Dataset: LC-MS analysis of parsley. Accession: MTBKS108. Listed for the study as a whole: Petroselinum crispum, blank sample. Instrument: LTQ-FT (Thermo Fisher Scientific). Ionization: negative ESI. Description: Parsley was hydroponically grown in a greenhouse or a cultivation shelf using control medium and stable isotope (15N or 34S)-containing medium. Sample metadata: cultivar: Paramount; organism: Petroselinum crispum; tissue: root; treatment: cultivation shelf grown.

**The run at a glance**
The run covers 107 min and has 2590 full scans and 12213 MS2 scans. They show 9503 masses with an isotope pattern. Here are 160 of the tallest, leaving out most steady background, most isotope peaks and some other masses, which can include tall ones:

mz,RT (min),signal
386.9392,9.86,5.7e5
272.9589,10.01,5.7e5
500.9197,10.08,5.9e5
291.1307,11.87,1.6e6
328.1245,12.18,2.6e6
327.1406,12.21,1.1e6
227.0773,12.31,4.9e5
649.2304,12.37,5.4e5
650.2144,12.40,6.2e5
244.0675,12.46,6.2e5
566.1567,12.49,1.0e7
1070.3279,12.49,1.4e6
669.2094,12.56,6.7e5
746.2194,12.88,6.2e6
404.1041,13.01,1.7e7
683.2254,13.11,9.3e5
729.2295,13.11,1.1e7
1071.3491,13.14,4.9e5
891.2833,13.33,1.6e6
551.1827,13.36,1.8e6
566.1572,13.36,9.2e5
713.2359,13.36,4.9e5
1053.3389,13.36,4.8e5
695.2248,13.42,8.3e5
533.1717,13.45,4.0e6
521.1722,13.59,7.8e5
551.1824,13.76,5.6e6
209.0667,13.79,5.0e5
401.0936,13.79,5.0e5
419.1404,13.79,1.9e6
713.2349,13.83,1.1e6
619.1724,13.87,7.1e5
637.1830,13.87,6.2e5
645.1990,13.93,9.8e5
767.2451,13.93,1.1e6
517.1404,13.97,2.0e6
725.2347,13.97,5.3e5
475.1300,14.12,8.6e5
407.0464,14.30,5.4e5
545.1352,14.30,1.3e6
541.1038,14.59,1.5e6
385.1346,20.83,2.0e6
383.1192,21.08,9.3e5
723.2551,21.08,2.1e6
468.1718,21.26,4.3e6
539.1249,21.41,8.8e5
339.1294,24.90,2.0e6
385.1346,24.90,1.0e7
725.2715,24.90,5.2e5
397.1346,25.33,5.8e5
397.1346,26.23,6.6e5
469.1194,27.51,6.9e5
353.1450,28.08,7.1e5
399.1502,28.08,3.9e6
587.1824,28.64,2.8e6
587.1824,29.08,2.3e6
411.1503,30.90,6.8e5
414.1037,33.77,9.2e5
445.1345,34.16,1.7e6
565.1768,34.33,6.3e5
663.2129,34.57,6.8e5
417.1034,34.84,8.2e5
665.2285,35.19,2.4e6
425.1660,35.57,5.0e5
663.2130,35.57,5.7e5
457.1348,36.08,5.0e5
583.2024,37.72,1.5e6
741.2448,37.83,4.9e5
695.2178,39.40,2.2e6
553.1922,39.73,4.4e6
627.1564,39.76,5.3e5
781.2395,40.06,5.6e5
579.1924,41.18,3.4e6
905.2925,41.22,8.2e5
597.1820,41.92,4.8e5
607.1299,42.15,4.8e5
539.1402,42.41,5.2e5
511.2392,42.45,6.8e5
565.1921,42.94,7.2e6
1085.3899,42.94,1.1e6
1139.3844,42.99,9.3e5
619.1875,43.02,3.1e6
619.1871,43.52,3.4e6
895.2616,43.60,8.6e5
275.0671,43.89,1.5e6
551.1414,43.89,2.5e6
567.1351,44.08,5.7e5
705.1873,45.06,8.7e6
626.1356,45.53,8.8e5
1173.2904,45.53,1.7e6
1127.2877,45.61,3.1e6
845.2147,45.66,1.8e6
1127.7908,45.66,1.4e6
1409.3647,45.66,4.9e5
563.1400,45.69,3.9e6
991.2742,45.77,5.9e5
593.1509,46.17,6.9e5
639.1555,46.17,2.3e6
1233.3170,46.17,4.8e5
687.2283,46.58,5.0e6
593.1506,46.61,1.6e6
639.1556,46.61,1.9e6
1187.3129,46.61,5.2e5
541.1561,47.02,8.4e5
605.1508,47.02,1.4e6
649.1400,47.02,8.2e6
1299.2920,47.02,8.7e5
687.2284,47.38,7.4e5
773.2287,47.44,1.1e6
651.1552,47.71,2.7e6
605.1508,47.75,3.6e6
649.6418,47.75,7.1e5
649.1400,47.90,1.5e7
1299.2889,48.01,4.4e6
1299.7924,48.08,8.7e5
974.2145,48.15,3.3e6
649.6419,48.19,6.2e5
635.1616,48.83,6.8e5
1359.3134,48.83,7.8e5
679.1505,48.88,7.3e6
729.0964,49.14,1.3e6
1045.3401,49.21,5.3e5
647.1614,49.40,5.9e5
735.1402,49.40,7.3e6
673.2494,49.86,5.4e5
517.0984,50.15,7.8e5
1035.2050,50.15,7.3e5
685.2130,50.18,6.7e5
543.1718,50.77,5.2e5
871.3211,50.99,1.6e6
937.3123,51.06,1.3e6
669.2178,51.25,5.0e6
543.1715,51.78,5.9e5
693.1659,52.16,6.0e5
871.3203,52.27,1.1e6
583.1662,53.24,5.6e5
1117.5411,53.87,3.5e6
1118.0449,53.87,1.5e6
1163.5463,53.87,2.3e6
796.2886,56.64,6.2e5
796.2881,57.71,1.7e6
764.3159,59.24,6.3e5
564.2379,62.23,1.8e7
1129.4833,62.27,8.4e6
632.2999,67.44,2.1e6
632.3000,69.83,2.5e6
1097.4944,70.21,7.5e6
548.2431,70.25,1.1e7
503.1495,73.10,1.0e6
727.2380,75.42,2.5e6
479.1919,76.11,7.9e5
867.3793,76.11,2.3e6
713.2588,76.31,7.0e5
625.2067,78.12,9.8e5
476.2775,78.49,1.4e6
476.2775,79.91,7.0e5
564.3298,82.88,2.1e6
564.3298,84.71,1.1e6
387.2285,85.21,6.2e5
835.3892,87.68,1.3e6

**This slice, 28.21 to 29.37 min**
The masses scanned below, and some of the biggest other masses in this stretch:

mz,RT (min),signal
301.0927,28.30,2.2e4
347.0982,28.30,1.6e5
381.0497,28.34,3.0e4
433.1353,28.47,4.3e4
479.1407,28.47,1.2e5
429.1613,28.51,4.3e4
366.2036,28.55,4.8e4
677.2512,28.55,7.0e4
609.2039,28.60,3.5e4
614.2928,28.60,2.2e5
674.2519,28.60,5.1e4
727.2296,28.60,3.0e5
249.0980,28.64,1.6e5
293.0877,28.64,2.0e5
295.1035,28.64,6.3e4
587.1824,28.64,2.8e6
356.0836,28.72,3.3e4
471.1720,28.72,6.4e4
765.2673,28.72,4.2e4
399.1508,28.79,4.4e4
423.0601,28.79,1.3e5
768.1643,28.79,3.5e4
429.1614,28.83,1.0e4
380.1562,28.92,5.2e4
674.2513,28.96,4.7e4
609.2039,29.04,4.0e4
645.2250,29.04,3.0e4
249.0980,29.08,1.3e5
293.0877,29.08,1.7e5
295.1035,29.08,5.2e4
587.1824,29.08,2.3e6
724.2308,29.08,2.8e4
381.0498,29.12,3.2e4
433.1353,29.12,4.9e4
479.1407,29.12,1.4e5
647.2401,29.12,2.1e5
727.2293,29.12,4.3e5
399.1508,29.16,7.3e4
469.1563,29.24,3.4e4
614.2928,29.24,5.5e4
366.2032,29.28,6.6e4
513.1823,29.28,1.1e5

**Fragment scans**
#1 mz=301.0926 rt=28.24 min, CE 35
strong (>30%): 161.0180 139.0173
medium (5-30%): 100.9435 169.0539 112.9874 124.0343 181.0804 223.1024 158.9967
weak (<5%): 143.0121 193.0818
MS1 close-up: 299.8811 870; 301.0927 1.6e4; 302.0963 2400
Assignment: Tentative composition C13H17O8-. This ion alone may not settle the call. Some main peaks are unassigned, so the spectrum may be mixed.

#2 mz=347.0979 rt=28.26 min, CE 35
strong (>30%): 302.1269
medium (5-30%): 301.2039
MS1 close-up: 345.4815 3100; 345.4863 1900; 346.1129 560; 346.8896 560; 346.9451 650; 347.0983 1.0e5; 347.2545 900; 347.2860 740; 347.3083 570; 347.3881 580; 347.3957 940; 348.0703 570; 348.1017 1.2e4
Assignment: Tentative composition C14H19O10-. A better scan would help confirm this. Some main peaks are unassigned, so the spectrum may be mixed.

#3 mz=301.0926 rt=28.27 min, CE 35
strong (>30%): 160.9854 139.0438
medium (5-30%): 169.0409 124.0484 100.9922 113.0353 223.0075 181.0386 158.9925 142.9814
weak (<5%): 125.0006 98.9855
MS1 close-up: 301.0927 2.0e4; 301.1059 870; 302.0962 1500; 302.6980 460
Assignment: Tentative composition C13H17O8-. This ion alone may not settle the call. Some main peaks are unassigned, so the spectrum may be mixed.

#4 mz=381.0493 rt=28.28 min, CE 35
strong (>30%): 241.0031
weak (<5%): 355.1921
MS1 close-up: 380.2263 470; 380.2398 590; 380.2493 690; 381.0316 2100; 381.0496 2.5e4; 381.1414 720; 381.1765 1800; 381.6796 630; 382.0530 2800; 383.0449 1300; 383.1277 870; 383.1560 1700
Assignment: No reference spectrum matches. Candidate ion formulas, none certain: C13H17O11S- 0.88. The first would be C13H18O11S as [M-H]-.

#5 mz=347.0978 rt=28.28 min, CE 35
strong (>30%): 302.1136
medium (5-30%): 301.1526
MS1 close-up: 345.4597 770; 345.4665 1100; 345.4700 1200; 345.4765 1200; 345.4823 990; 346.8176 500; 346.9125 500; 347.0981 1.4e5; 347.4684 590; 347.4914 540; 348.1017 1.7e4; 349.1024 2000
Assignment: Tentative composition C14H19O10-. A better scan would help confirm this. Some main peaks are unassigned, so the spectrum may be mixed.

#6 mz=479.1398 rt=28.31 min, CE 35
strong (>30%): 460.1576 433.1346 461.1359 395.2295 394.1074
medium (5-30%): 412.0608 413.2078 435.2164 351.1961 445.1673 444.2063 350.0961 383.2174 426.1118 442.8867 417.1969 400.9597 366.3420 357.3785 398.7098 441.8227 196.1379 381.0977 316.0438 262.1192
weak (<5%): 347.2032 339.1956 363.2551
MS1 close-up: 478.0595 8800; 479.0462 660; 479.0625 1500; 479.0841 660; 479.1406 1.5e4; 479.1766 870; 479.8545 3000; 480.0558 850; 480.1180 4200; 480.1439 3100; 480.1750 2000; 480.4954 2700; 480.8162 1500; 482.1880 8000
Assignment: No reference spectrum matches. Formula: undetermined. Losses from the precursor: CH2O2 to 433.1346, C5H7NO3 to 350.0961.

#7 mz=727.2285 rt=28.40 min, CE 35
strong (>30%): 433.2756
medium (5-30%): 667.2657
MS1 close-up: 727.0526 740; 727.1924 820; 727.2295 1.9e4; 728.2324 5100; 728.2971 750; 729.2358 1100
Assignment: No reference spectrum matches. Candidate ion formulas, none certain: C24H48N4O15PS2- 0.15.

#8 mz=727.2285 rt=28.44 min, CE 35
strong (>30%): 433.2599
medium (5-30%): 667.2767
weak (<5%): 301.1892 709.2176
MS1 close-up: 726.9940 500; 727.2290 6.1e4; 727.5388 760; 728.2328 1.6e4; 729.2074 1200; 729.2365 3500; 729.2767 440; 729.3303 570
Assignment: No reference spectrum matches. Candidate ion formulas, none certain: C23H44N4O20P- 0.23.

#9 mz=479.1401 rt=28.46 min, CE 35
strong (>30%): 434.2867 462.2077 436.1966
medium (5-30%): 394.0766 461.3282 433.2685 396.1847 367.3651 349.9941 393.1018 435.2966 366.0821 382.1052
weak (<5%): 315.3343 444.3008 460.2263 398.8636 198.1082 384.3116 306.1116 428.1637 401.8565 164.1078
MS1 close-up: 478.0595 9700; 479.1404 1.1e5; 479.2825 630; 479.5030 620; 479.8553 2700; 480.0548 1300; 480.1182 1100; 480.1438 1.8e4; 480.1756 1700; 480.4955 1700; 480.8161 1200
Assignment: Tentative composition C19H27O14-. This ion alone may not settle the call. Some main peaks are unassigned, so the spectrum may be mixed.

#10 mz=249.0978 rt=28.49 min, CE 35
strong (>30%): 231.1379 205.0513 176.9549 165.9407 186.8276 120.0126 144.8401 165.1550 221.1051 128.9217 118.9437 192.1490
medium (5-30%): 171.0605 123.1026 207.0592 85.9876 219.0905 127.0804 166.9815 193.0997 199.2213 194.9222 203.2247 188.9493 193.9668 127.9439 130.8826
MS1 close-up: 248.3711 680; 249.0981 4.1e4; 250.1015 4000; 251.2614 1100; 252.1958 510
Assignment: Tentative composition C10H17O7-. Some main peaks are unassigned, so the spectrum may be mixed.

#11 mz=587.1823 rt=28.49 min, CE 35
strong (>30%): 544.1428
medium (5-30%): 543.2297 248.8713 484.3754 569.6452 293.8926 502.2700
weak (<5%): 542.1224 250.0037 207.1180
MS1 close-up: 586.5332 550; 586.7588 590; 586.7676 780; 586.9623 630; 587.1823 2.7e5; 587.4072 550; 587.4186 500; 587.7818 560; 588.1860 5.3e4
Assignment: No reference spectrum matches. Candidate ion formulas, none certain: C35H27N2O7- 0.16.

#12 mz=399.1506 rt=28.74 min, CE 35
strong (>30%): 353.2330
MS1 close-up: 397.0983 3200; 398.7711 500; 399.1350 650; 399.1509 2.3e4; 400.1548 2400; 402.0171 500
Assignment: Tentative composition C15H27O12-. This ion alone may not settle the call. Some main peaks are unassigned, so the spectrum may be mixed.

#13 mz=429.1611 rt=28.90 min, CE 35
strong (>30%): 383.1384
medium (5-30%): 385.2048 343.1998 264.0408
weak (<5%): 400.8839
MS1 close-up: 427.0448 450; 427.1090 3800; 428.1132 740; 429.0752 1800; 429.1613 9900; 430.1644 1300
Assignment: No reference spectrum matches. Candidate ion formulas, none certain: C24H24F3N2S- 0.54.

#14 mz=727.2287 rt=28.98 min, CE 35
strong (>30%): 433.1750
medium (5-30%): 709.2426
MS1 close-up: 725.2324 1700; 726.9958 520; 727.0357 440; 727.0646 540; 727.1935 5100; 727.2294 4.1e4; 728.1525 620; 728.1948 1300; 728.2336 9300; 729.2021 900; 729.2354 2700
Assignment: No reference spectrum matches. Candidate ion formulas, none certain: C23H44N4O20P- 0.64.

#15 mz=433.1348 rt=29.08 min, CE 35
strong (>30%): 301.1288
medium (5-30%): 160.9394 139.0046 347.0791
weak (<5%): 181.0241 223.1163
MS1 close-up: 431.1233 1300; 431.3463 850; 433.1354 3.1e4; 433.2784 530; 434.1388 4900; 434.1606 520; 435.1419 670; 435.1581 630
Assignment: Tentative composition C18H25O12-. (p = 0.90).
Possible structures for C17H24O10 [M+HCOO]- (probability):
- 6% Verbenalin, COC(=O)C1=COC(OC2OC(CO)C(O)C(O)C2O)C2C(C)CC(=O)C12
- 6% Geniposide, COC(=O)C1=COC(OC2OC(CO)C(O)C(O)C2O)C2C(CO)=CCC12
- 88% none of these
Peak assignments:
- 301.1288 = C14H21O7-

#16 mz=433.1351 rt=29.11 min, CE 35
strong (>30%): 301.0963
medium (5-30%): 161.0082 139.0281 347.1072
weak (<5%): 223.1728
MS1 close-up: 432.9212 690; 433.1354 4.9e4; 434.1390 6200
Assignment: Tentative composition C18H25O12-. A better scan would help confirm this. Some main peaks are unassigned, so the spectrum may be mixed.

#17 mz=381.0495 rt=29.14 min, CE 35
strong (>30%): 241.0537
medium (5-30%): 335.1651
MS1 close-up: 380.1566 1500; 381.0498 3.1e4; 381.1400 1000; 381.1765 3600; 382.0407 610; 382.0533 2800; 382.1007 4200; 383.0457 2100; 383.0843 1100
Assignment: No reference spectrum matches. Candidate ion formulas, none certain: C13H17O11S- 0.38; C16H14ClN2O7- 0.15.

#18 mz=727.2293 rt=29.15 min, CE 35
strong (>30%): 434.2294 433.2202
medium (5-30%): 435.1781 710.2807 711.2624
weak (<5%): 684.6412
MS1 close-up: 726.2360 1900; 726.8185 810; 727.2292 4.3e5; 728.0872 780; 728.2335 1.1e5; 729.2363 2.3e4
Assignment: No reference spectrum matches. Candidate ion formulas, none certain: C23H44N4O20P- 0.19.

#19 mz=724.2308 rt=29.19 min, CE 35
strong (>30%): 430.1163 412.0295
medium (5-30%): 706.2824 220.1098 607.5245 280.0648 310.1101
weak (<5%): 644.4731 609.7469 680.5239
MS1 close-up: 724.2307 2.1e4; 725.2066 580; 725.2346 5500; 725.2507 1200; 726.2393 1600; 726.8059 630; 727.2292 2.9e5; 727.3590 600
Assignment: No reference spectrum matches. Formula: undetermined.

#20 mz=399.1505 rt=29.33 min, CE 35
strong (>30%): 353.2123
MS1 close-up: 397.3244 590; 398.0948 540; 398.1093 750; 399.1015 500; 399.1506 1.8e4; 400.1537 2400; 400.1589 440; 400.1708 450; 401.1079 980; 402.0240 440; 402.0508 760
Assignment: Ion formula C15H27O12-; adduct and structure open. A better scan would help confirm this. Some main peaks are unassigned, so the spectrum may be mixed.

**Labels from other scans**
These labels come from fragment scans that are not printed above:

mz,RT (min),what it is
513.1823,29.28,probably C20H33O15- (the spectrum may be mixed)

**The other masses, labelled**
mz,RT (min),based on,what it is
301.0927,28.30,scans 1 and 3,tentatively C13H17O8- (the spectrum may be mixed)
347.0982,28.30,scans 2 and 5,tentatively C14H19O10- (the spectrum may be mixed)
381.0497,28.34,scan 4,unlabelled
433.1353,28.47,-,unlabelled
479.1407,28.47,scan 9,tentatively C19H27O14- (the spectrum may be mixed)
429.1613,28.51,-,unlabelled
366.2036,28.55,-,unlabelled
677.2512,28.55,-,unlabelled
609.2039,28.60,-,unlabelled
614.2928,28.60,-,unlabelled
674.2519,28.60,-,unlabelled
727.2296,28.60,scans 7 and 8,unlabelled
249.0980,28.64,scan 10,tentatively C10H17O7- (the spectrum may be mixed)
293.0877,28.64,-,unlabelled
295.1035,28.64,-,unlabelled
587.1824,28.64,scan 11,unlabelled
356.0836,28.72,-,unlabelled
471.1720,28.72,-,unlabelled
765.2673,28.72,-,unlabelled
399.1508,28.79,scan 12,tentatively C15H27O12- (the spectrum may be mixed)
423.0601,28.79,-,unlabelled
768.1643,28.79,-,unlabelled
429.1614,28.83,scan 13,unlabelled
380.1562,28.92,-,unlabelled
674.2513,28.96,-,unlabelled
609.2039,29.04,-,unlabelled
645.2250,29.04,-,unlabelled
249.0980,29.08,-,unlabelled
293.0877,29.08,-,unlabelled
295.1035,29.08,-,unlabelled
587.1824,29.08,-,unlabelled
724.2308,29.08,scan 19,unlabelled
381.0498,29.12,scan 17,unlabelled
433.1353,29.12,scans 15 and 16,tentatively C18H25O12-
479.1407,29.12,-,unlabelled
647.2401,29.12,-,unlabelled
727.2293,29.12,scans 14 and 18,unlabelled
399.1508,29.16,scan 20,probably C15H27O12- (the spectrum may be mixed)
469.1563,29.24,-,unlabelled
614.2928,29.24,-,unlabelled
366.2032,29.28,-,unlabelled